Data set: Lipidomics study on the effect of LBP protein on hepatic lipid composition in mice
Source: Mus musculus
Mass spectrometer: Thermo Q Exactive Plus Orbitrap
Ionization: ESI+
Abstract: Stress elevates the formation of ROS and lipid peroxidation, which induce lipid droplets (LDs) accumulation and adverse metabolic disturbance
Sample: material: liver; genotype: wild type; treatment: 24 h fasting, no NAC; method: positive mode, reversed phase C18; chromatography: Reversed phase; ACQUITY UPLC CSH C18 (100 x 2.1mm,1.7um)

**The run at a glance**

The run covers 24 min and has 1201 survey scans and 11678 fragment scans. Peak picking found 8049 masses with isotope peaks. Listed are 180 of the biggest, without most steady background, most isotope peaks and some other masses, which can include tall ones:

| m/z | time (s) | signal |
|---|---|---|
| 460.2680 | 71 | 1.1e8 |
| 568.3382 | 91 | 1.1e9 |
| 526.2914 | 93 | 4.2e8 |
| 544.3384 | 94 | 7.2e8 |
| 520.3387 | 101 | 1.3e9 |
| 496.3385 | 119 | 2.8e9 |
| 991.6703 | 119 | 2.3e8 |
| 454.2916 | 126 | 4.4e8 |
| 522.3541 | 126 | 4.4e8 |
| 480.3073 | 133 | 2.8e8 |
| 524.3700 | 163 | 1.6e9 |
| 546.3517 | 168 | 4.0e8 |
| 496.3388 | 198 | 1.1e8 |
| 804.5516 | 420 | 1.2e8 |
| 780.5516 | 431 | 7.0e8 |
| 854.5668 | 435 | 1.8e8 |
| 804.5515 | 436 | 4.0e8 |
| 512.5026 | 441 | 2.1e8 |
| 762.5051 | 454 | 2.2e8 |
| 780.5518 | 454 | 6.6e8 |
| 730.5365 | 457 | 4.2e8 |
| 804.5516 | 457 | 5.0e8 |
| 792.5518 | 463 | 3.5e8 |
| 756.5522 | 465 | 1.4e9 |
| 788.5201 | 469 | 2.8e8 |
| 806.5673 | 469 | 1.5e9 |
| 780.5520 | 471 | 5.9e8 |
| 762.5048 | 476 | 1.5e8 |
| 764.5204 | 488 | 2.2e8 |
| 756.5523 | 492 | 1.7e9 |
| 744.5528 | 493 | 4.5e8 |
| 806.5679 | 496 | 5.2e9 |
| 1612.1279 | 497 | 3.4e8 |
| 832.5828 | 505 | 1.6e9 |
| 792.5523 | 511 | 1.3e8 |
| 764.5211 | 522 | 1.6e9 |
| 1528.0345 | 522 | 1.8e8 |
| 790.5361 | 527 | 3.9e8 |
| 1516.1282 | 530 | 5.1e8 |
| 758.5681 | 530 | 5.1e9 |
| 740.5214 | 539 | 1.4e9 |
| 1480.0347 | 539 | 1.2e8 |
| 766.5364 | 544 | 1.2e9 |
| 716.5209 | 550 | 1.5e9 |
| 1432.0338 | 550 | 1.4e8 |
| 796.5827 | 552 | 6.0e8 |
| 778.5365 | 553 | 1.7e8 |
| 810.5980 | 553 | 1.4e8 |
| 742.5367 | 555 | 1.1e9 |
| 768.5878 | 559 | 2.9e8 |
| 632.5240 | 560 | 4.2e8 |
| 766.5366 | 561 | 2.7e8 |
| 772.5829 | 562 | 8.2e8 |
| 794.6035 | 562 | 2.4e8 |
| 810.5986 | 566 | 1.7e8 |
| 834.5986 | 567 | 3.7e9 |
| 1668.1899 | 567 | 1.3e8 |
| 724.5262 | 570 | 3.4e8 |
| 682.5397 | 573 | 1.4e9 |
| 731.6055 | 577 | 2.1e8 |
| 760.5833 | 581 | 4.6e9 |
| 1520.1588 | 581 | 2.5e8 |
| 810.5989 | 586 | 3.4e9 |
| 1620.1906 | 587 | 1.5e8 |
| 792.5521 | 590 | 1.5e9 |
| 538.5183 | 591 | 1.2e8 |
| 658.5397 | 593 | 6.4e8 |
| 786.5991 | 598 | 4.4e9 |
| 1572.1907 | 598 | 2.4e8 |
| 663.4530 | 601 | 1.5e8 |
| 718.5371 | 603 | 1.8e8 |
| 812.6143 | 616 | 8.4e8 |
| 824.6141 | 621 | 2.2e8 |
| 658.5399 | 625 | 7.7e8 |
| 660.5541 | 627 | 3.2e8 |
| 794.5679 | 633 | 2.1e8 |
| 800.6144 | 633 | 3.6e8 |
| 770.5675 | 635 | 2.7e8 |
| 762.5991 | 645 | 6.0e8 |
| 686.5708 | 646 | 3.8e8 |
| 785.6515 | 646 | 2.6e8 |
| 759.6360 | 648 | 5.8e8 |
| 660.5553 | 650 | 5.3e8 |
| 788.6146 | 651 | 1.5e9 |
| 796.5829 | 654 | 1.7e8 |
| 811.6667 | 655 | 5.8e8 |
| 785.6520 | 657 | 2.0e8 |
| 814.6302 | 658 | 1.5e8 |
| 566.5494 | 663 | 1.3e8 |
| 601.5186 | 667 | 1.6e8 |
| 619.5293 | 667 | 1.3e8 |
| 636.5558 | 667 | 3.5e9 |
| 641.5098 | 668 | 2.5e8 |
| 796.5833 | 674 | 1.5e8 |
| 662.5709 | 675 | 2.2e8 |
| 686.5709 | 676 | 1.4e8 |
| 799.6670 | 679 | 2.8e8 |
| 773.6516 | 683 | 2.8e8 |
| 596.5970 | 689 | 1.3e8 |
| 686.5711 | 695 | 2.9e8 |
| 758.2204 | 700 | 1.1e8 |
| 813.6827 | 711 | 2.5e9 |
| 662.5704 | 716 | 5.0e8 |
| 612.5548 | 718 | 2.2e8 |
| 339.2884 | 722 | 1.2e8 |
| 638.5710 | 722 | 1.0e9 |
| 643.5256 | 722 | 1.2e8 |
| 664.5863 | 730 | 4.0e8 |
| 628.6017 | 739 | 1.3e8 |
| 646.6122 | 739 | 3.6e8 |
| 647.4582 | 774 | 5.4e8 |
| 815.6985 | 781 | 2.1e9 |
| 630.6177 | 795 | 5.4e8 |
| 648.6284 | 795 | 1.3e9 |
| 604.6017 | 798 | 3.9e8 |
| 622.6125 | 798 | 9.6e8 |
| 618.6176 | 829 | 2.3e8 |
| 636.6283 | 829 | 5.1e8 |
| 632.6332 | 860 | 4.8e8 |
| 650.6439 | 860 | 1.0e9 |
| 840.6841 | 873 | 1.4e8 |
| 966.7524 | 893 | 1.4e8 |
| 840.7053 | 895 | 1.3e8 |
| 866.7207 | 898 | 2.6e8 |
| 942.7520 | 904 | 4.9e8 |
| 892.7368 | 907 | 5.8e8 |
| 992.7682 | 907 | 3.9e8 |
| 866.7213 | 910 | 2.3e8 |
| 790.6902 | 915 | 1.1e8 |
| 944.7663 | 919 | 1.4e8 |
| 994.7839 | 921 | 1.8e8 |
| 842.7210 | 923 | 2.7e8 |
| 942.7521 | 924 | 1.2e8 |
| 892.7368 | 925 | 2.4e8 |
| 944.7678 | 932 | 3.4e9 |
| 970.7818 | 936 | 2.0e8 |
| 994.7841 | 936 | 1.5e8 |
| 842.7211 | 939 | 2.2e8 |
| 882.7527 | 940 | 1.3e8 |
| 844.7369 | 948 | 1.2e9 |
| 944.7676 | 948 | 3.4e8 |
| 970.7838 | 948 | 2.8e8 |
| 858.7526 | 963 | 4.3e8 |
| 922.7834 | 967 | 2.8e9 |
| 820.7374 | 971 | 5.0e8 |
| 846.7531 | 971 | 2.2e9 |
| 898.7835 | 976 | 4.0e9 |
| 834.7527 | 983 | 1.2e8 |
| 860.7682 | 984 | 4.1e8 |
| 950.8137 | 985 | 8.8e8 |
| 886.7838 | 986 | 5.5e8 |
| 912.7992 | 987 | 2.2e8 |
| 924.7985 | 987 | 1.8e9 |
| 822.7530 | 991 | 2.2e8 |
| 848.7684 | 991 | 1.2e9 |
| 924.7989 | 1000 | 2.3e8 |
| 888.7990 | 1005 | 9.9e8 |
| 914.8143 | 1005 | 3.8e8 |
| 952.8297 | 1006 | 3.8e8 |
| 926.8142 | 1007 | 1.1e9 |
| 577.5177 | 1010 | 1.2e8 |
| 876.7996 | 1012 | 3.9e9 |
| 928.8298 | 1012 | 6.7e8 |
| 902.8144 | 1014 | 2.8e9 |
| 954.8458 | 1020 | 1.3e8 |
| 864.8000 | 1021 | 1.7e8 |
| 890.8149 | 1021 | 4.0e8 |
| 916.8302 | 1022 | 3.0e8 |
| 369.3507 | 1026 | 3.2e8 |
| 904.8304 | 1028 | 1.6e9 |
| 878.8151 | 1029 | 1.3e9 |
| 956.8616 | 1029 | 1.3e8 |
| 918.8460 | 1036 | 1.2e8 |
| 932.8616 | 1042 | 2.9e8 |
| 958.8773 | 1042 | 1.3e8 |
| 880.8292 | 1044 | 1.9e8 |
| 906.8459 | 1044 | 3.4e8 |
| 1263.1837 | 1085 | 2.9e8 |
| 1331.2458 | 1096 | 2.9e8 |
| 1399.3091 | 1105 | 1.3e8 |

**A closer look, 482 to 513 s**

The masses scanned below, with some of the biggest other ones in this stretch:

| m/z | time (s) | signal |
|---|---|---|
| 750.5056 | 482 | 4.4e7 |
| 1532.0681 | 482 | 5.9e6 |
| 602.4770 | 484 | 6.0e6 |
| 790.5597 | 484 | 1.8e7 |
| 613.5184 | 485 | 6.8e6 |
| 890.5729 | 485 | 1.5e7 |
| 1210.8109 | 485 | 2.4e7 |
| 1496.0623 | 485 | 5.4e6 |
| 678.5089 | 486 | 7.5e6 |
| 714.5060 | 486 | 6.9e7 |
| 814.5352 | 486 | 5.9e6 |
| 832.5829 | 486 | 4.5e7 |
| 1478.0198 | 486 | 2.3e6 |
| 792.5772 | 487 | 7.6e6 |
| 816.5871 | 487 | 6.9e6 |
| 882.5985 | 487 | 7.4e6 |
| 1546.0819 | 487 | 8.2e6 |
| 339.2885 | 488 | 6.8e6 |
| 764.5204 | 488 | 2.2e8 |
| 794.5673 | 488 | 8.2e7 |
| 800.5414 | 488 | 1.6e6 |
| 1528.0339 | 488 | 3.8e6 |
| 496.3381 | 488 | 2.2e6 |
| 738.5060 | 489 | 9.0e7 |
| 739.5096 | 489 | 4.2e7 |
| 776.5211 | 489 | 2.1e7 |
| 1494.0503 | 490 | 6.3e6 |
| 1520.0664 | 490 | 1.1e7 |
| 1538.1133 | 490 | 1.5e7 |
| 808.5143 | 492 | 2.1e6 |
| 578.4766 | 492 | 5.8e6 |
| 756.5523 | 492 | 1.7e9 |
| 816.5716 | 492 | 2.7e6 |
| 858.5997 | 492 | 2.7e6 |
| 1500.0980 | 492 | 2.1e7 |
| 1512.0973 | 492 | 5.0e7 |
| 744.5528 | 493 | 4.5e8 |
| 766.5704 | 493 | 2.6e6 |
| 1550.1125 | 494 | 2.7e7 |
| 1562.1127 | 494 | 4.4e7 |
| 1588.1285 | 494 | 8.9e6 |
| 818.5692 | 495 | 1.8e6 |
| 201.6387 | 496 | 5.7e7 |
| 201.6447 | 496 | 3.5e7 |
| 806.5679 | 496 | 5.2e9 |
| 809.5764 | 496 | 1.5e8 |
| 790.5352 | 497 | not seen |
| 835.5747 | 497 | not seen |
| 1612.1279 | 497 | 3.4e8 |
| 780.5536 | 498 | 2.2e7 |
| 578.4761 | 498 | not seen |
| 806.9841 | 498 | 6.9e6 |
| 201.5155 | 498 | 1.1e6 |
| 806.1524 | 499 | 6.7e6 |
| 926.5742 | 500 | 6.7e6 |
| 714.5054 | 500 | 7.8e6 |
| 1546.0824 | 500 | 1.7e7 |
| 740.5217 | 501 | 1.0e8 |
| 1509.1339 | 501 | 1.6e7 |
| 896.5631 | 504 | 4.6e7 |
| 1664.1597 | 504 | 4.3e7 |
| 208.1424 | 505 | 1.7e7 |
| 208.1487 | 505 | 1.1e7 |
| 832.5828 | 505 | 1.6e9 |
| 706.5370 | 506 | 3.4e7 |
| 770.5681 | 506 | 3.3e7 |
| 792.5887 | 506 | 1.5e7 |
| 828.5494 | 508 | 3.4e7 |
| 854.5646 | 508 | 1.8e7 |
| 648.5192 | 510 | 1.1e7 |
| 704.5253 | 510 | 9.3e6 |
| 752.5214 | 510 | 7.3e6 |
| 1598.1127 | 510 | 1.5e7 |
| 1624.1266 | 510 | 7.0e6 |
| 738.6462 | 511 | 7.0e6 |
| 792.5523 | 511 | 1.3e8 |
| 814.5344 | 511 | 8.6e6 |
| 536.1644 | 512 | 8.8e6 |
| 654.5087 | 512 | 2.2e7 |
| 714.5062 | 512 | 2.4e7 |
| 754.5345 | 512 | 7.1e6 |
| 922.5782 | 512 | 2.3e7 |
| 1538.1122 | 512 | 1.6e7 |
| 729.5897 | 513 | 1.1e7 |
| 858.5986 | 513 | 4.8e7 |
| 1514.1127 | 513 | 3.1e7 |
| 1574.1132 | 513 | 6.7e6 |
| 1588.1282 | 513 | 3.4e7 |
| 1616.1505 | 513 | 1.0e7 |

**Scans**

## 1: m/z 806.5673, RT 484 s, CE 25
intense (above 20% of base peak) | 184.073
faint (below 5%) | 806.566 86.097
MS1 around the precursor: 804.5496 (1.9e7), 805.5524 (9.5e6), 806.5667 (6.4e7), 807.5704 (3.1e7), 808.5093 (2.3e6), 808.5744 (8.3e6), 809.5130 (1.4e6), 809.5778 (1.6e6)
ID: Lipid PC 38:6 (C46H80NO8P, [M+H]+); chains and positions are not fixed. (p = 0.97).
Peaks: 86.097 = C5H12N+ | 184.073 = C5H15NO4P+ | 806.566 = precursor

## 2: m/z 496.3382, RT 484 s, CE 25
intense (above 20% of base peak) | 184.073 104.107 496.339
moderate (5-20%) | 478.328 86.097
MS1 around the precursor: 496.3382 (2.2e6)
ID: Level 3: LPC 16:0 | C24H50NO7P | [M+H]+.
Peaks: 86.097 = C5H12N+ | 104.107 = C5H14NO+ | 184.073 = C5H15NO4P+ | 478.328 = C24H49NO6P+ (H2O lost) | 496.339 = precursor

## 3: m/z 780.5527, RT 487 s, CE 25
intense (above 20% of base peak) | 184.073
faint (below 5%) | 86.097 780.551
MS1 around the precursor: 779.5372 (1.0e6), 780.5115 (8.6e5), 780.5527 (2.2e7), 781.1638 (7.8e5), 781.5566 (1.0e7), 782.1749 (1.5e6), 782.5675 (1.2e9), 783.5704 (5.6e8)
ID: Likely formula C44H78NO8P ([M+H]+, ion C44H79NO8P+). (p = 1.00).
Peaks: 86.097 = C5H12N+ | 184.073 = C5H15NO4P+ | 780.551 = precursor

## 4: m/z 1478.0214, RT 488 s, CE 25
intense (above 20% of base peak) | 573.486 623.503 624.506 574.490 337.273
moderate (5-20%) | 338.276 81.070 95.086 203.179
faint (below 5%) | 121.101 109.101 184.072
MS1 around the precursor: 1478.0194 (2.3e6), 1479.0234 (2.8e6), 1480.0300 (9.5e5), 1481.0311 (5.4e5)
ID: Small ions: 95.086 C7H11+, 81.070 C6H9+. Formula: undetermined. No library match.

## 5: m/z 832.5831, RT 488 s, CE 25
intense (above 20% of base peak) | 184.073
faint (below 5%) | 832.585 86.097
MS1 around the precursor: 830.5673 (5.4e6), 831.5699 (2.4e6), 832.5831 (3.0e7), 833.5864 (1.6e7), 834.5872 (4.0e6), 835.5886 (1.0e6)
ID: Likely formula C48H82NO8P ([M+H]+, ion C48H83NO8P+). (p = 0.99).
Peaks: 86.097 = C5H12N+ | 184.073 = C5H15NO4P+ | 832.585 = precursor

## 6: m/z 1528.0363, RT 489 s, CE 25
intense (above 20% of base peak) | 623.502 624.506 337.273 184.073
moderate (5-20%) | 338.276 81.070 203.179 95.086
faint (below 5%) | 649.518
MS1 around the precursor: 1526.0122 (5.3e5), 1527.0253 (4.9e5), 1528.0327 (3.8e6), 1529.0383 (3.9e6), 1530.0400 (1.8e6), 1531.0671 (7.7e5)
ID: The ion is C86H149N2O16P2+. This ion alone may not settle the call. Some main peaks are unassigned, so the spectrum may be mixed.

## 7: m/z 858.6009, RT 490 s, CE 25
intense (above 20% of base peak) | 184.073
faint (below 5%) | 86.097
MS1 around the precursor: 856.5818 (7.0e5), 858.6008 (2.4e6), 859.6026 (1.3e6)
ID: Likely formula C50H84NO8P ([M+H]+, ion C50H85NO8P+). (p = 0.98).
Peaks: 86.097 = C5H12N+ | 184.073 = C5H15NO4P+

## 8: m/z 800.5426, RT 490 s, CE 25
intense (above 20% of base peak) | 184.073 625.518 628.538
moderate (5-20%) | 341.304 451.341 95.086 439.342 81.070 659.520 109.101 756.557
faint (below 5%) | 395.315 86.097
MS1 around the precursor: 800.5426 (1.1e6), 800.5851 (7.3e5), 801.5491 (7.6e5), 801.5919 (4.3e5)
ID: Tentative composition C43H79NO10P+. (p = 0.56).
Peaks: 81.070 = C6H9+ | 86.097 = C5H12N+ | 95.086 = C7H11+ | 109.101 = C8H13+ | 184.073 = C5H15NO4P+ | 395.315 = C24H43O4+ | 439.342 = C26H47O5+ | 451.341 = C27H47O5+ | 659.520 = C41H72O4P+ (C2H7NO6 lost) | 756.557 = C42H79NO8P+ (CO2 lost)

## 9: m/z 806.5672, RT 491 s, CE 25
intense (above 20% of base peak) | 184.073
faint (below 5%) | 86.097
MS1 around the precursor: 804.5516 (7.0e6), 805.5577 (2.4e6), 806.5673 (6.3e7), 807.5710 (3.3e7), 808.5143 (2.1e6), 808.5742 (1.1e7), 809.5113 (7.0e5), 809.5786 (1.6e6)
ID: Lipid PC 38:6 (C46H80NO8P, [M+H]+); chains and positions are not fixed. (p = 0.97).
Peaks: 86.097 = C5H12N+ | 184.073 = C5H15NO4P+

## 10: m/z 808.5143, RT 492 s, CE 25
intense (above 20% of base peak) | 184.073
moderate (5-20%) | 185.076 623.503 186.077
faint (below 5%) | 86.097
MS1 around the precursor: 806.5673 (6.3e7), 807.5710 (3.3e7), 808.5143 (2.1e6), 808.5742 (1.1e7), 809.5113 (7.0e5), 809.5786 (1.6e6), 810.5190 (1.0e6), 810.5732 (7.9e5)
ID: Lipid PS 38:6 (C44H74NO10P, [M+H]+); chains and positions are not fixed. (p = 0.96).
Peaks: 86.097 = C5H12N+ | 184.073 = C5H15NO4P+

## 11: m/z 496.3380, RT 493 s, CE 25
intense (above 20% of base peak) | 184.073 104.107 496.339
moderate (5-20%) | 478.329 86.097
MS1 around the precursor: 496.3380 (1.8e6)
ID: Lipid: LPC 16:0 (C24H50NO7P, [M+H]+). The spectrum gives chain length, not branching or attachment site.
Peaks: 86.097 = C5H12N+ | 104.107 = C5H14NO+ | 184.073 = C5H15NO4P+ | 478.329 = C24H49NO6P+ (H2O lost) | 496.339 = precursor

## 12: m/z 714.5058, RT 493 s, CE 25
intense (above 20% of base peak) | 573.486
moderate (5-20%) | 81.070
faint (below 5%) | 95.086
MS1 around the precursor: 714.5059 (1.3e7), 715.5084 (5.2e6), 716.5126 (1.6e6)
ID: Level 3: PE 34:3 | C39H72NO8P | [M+H]+. Only the total of carbons and double bonds is known.
Peaks: 81.070 = C6H9+ | 95.086 = C7H11+ | 573.486 = C37H65O4+ (C2H8NO4P lost)

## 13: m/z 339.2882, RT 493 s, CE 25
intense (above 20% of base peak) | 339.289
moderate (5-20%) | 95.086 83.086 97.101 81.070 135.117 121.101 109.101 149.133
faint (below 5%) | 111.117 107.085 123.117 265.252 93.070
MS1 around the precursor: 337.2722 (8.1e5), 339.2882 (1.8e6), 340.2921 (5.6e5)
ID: The ion is C21H39O3+. May be an in-source fragment. (p = 1.00).
Peaks: 81.070 = C6H9+ | 83.086 = C6H11+ | 93.070 = C7H9+ | 95.086 = C7H11+ | 97.101 = C7H13+ | 107.085 = C8H11+ | 109.101 = C8H13+ | 111.117 = C8H15+ | 121.101 = C9H13+ | 123.117 = C9H15+ | 135.117 = C10H15+ | 149.133 = C11H17+ (C10H22O3 lost) | 265.252 = C18H33O+ (C3H6O2 lost) | 339.289 = precursor

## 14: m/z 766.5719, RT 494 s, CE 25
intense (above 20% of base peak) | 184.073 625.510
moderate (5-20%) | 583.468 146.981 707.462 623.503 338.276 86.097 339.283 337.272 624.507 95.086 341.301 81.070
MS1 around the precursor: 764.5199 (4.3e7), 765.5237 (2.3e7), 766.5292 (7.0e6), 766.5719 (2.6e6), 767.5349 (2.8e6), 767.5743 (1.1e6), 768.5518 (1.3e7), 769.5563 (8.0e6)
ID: The ion is C44H81NO7P+. (p = 0.96).
Peaks: 81.070 = C6H9+ | 86.097 = C5H12N+ | 95.086 = C7H11+ | 184.073 = C5H15NO4P+

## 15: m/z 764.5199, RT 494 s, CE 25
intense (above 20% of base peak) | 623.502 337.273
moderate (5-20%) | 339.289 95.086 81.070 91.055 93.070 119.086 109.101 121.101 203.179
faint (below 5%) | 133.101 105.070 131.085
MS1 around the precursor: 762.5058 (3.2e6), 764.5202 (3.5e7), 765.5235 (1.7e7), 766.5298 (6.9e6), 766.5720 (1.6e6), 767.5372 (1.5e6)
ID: phosphatidylethanolamine; PE 38:6; C43H74NO8P; [M+H]+. Sum composition; the individual chains are not resolved.
Peaks: 81.070 = C6H9+ | 91.055 = C7H7+ | 93.070 = C7H9+ | 95.086 = C7H11+ | 105.070 = C8H9+ | 109.101 = C8H13+ | 119.086 = C9H11+ | 121.101 = C9H13+ | 131.085 = C10H11+ | 133.101 = C10H13+ | 203.179 = C15H23+ | 337.273 = C21H37O3+ | 339.289 = C21H39O3+

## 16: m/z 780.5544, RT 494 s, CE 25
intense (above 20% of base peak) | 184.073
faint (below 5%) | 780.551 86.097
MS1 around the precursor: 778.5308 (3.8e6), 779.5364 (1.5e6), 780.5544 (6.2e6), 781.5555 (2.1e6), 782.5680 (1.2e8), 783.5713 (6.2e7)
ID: Likely formula C44H78NO8P ([M+H]+, ion C44H79NO8P+). (p = 1.00). Likely class: Glycerophospholipids.
Peaks: 86.097 = C5H12N+ | 184.073 = C5H15NO4P+ | 780.551 = precursor

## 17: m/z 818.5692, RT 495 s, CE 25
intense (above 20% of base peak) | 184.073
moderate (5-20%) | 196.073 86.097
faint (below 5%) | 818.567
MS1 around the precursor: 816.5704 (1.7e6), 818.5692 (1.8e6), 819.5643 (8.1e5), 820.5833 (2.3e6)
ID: The ion is C47H81NO8P+. (p = 0.94).
Peaks: 86.097 = C5H12N+ | 184.073 = C5H15NO4P+ | 196.073 = C6H15NO4P+ | 818.567 = precursor

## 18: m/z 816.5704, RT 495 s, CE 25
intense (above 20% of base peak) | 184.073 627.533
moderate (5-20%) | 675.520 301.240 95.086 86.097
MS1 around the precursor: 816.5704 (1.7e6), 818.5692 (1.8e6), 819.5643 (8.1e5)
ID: Tentative composition C44H83NO10P+. (p = 0.87).
Peaks: 95.086 = C7H11+ | 184.073 = C5H15NO4P+ | 627.533 = C41H71O4+ | 675.520 = C41H71O7+

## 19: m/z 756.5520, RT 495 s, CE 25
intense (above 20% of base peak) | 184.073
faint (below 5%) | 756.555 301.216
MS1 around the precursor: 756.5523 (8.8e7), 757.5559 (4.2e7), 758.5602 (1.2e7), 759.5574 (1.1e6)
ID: Likely formula C42H78NO8P ([M+H]+, ion C42H79NO8P+). (p = 0.95).
Peaks: 184.073 = C5H15NO4P+ | 301.216 = C20H29O2+ | 756.555 = precursor

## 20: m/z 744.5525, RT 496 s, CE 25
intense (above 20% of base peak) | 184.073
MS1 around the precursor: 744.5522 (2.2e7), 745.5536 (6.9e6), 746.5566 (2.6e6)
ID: Likely formula C41H78NO8P ([M+H]+, ion C41H79NO8P+). (p = 1.00).
Peaks: 184.073 = C5H15NO4P+

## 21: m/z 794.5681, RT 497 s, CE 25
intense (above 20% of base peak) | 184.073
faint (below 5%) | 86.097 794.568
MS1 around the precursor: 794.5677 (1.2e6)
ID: Likely formula C45H80NO8P ([M+H]+, ion C45H81NO8P+). (p = 1.00). Likely class: Glycerophospholipids.
Peaks: 86.097 = C5H12N+ | 184.073 = C5H15NO4P+ | 794.568 = precursor

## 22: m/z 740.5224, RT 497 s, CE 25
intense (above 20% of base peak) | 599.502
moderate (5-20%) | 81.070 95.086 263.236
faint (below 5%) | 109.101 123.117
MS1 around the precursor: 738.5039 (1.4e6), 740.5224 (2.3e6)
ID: Lipid: PE 36:4 (C41H74NO8P, [M+H]+).
Peaks: 81.070 = C6H9+ | 95.086 = C7H11+ | 109.101 = C8H13+ | 123.117 = C9H15+ | 263.236 = C18H31O+ | 599.502 = C39H67O4+ (C2H8NO4P lost)

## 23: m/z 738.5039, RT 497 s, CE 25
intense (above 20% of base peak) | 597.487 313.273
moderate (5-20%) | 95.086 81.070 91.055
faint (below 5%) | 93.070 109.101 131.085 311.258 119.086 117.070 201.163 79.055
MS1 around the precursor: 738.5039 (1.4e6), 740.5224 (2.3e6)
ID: Fragments are those of a phosphatidylethanolamine. Mass fits PE 36:5, C41H72NO8P, as [M+H]+. Sum composition; the individual chains are not resolved.
Peaks: 79.055 = C6H7+ | 81.070 = C6H9+ | 91.055 = C7H7+ | 93.070 = C7H9+ | 95.086 = C7H11+ | 109.101 = C8H13+ | 117.070 = C9H9+ | 119.086 = C9H11+ | 131.085 = C10H11+ | 201.163 = C15H21+ | 311.258 = C19H35O3+ | 313.273 = C19H37O3+

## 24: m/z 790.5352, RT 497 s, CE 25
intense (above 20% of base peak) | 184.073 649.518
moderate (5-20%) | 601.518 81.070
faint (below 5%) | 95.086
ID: The ion is C45H77NO8P+. (p = 1.00).
Peaks: 81.070 = C6H9+ | 95.086 = C7H11+ | 184.073 = C5H15NO4P+ | 601.518 = C39H69O4+ (C6H8NO4P lost)

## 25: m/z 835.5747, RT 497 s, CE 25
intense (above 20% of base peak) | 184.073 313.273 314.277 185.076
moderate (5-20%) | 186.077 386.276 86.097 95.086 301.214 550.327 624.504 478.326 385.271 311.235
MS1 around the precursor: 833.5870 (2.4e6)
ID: Small ions: 95.086 C7H11+, 86.097 C5H12N+. Formula: undetermined. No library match.

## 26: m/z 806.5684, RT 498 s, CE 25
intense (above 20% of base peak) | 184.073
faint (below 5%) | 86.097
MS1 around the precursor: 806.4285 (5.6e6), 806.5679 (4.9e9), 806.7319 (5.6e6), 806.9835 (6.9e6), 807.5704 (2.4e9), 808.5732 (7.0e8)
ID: Lipid PC 38:6 (C46H80NO8P, [M+H]+); chains and positions are not fixed. (p = 0.97).
Peaks: 86.097 = C5H12N+ | 184.073 = C5H15NO4P+

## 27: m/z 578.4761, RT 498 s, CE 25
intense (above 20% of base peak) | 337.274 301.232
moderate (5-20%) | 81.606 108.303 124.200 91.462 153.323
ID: Tentative composition C35H64NO5+. A better scan would help confirm this. Some main peaks are unassigned, so the spectrum may be mixed.

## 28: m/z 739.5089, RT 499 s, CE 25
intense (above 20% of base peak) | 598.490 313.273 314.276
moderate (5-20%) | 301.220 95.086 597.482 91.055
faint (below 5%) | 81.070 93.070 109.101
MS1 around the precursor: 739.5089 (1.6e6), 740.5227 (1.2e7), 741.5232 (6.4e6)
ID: The ion is C41H73NO8P+. (p = 0.96) Likely class: Glycerophospholipids. What was isolated is the M+1 isotope of that ion.

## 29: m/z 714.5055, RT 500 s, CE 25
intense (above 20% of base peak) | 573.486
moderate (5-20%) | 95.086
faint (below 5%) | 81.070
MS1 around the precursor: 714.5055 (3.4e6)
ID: PE 34:3, C39H72NO8P, [M+H]+; phosphatidylethanolamine by its class-specific fragments. Only the total of carbons and double bonds is known.
Peaks: 81.070 = C6H9+ | 95.086 = C7H11+

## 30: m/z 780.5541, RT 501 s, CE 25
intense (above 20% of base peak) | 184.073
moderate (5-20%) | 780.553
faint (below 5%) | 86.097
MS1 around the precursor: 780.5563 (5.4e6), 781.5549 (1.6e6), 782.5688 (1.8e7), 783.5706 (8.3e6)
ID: Likely formula C44H78NO8P ([M+H]+, ion C44H79NO8P+). (p = 1.00).
Peaks: 86.097 = C5H12N+ | 184.073 = C5H15NO4P+ | 780.553 = precursor

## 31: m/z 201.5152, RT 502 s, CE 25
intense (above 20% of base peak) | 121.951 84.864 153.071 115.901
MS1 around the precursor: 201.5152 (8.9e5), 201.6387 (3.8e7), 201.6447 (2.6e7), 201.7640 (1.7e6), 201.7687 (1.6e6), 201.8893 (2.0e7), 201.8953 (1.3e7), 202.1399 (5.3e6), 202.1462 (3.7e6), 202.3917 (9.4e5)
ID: Reads as inorganic or metal-containing ion. (p = 0.65) The spectrum may be mixed.

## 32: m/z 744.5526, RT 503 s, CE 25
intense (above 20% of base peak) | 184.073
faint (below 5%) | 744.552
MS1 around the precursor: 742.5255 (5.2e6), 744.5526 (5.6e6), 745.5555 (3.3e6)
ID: Likely formula C41H78NO8P ([M+H]+, ion C41H79NO8P+). (p = 1.00).
Peaks: 184.073 = C5H15NO4P+ | 744.552 = precursor

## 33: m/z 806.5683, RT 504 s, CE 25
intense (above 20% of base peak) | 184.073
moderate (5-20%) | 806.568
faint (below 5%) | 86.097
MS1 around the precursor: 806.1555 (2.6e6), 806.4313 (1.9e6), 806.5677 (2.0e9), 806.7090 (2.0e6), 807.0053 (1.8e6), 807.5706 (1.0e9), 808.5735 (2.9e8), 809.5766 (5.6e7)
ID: Lipid PC 38:6 (C46H80NO8P, [M+H]+); chains and positions are not fixed. (p = 0.97).
Peaks: 86.097 = C5H12N+ | 184.073 = C5H15NO4P+ | 806.568 = precursor

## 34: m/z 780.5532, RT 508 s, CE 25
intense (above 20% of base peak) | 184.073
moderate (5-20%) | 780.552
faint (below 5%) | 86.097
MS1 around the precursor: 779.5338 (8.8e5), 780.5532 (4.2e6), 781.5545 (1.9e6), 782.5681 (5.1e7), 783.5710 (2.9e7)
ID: Likely formula C44H78NO8P ([M+H]+, ion C44H79NO8P+). (p = 1.00).
Peaks: 86.097 = C5H12N+ | 184.073 = C5H15NO4P+ | 780.552 = precursor

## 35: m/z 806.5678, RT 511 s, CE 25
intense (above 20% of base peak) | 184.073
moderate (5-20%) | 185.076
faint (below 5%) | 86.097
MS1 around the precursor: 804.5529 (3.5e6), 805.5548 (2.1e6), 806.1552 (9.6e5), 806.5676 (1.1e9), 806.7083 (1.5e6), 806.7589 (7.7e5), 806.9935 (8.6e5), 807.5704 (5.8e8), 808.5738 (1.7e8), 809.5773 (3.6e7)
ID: Lipid PC 38:6 (C46H80NO8P, [M+H]+); chains and positions are not fixed. (p = 0.95).
Peaks: 86.097 = C5H12N+ | 184.073 = C5H15NO4P+

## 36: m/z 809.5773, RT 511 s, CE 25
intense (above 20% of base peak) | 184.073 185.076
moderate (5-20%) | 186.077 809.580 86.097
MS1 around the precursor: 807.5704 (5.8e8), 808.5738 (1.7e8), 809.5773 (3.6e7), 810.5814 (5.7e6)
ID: Likely formula C45H78NO8P ([M+NH4]+, ion C45H82N2O8P+). (p = 0.85). Likely class: Glycerophospholipids. This ion alone may not settle the call.
Peaks: 86.097 = C5H12N+ | 184.073 = C5H15NO4P+ | 186.077 = C8H12NO4+ | 809.580 = precursor

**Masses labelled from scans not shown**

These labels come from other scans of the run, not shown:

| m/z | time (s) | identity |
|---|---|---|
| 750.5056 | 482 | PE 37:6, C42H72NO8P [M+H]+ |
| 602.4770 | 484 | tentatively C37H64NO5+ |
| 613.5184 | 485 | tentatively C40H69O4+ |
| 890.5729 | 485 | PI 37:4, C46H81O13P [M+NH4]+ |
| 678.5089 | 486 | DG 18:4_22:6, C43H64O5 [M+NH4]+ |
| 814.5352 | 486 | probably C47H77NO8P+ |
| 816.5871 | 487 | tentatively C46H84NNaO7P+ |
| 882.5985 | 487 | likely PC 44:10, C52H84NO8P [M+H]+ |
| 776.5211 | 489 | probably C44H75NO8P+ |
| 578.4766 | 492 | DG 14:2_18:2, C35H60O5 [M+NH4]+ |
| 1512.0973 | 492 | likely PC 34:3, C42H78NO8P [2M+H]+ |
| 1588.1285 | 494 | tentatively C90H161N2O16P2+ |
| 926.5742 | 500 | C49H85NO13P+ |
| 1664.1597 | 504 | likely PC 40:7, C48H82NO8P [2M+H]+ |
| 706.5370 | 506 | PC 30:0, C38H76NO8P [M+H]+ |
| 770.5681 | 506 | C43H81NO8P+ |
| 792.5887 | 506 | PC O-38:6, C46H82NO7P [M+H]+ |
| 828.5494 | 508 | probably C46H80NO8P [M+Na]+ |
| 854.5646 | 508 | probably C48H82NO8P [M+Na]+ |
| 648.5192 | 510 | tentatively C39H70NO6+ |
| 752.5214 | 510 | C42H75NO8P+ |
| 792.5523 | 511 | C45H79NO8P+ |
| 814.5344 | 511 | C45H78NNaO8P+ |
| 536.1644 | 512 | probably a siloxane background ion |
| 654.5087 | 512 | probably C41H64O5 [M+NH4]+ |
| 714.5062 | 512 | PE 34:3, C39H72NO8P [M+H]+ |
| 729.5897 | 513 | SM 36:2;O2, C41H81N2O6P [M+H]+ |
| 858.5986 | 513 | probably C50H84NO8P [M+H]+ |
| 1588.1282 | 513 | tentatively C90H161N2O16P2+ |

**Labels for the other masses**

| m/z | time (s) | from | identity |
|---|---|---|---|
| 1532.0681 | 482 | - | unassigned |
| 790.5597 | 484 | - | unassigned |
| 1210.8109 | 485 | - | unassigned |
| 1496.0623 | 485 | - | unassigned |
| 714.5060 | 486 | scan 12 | PE 34:3, C39H72NO8P [M+H]+ |
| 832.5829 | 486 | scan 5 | probably C48H82NO8P [M+H]+ |
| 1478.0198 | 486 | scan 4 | unassigned |
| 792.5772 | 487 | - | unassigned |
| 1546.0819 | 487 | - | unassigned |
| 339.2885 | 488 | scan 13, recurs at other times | C21H39O3+ (perhaps background, or a peak's tail) |
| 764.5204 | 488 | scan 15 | PE 38:6, C43H74NO8P [M+H]+ |
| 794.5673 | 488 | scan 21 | probably C45H80NO8P [M+H]+ |
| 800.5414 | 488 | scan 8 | tentatively C43H79NO10P+ |
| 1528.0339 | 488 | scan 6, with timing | probably [2M+H]+ of the molecule that gives 764.5204 (PE 38:6) |
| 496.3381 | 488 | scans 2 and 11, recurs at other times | LPC 16:0, C24H50NO7P [M+H]+ (perhaps background, or a peak's tail) |
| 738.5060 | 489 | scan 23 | PE 36:5, C41H72NO8P [M+H]+ |
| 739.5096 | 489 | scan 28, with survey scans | probably an isotope peak of 738.5060 |
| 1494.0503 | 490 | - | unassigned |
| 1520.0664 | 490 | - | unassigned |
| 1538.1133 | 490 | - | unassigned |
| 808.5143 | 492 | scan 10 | PS 38:6, C44H74NO10P [M+H]+ |
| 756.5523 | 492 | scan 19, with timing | probably [M+H]+ of the molecule that gives 1512.0973 (likely PC 34:3) |
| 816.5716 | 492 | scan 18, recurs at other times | tentatively C44H83NO10P+ (perhaps background, or a peak's tail) |
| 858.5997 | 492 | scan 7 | probably C50H84NO8P [M+H]+ |
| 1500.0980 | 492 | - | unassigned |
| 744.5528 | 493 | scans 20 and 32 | probably C41H78NO8P [M+H]+ |
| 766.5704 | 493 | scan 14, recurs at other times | C44H81NO7P+ (perhaps background, or a peak's tail) |
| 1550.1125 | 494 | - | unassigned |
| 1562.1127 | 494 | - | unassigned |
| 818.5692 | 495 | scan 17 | C47H81NO8P+ |
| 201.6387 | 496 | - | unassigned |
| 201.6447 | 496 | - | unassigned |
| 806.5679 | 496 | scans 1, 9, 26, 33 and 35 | PC 38:6, C46H80NO8P [M+H]+ |
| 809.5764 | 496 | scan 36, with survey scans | probably an isotope peak of 806.5679, and not the ion that its scan alone suggests |
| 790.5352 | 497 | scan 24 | C45H77NO8P+ (not in the survey scan, so doubtful) |
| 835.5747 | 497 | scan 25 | unassigned |
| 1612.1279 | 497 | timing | probably [2M+H]+ of the molecule that gives 806.5679 (PC 38:6) |
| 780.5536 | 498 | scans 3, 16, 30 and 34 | probably C44H78NO8P [M+H]+ |
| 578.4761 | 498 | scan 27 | tentatively C35H64NO5+ (the spectrum may be mixed) (not in the survey scan, so doubtful) |
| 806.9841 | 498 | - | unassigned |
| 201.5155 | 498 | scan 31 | probably an inorganic or metal-containing ion |
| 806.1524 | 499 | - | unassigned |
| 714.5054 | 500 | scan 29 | PE 34:3, C39H72NO8P [M+H]+ |
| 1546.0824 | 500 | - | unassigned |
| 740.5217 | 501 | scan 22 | PE 36:4, C41H74NO8P [M+H]+ |
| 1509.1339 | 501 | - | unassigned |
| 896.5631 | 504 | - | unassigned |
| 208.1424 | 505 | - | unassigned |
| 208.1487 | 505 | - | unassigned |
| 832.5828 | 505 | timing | probably [M+H]+ of the molecule that gives 1664.1597 (likely PC 40:7) |
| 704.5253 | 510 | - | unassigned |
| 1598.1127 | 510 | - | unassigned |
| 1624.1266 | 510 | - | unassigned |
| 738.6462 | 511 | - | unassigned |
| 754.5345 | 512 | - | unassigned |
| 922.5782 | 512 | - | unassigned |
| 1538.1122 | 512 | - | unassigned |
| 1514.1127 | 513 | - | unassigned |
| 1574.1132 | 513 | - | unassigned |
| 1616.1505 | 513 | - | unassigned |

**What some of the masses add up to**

- At 488 s, 2 masses probably come from one molecule, PE 38:6 (C43H74NO8P): 764.5204 [M+H]+ and 1528.0339 [2M+H]+.
- At 492 s, 2 masses probably come from one molecule, likely PC 34:3 (C42H78NO8P): 1512.0973 [2M+H]+ and 756.5523 [M+H]+.
- At 496 s, 2 masses probably come from one molecule, PC 38:6 (C46H80NO8P): 806.5679 [M+H]+ and 1612.1279 [2M+H]+.
- At 504 s, 2 masses probably come from one molecule, likely PC 40:7 (C48H82NO8P): 1664.1597 [2M+H]+ and 832.5828 [M+H]+.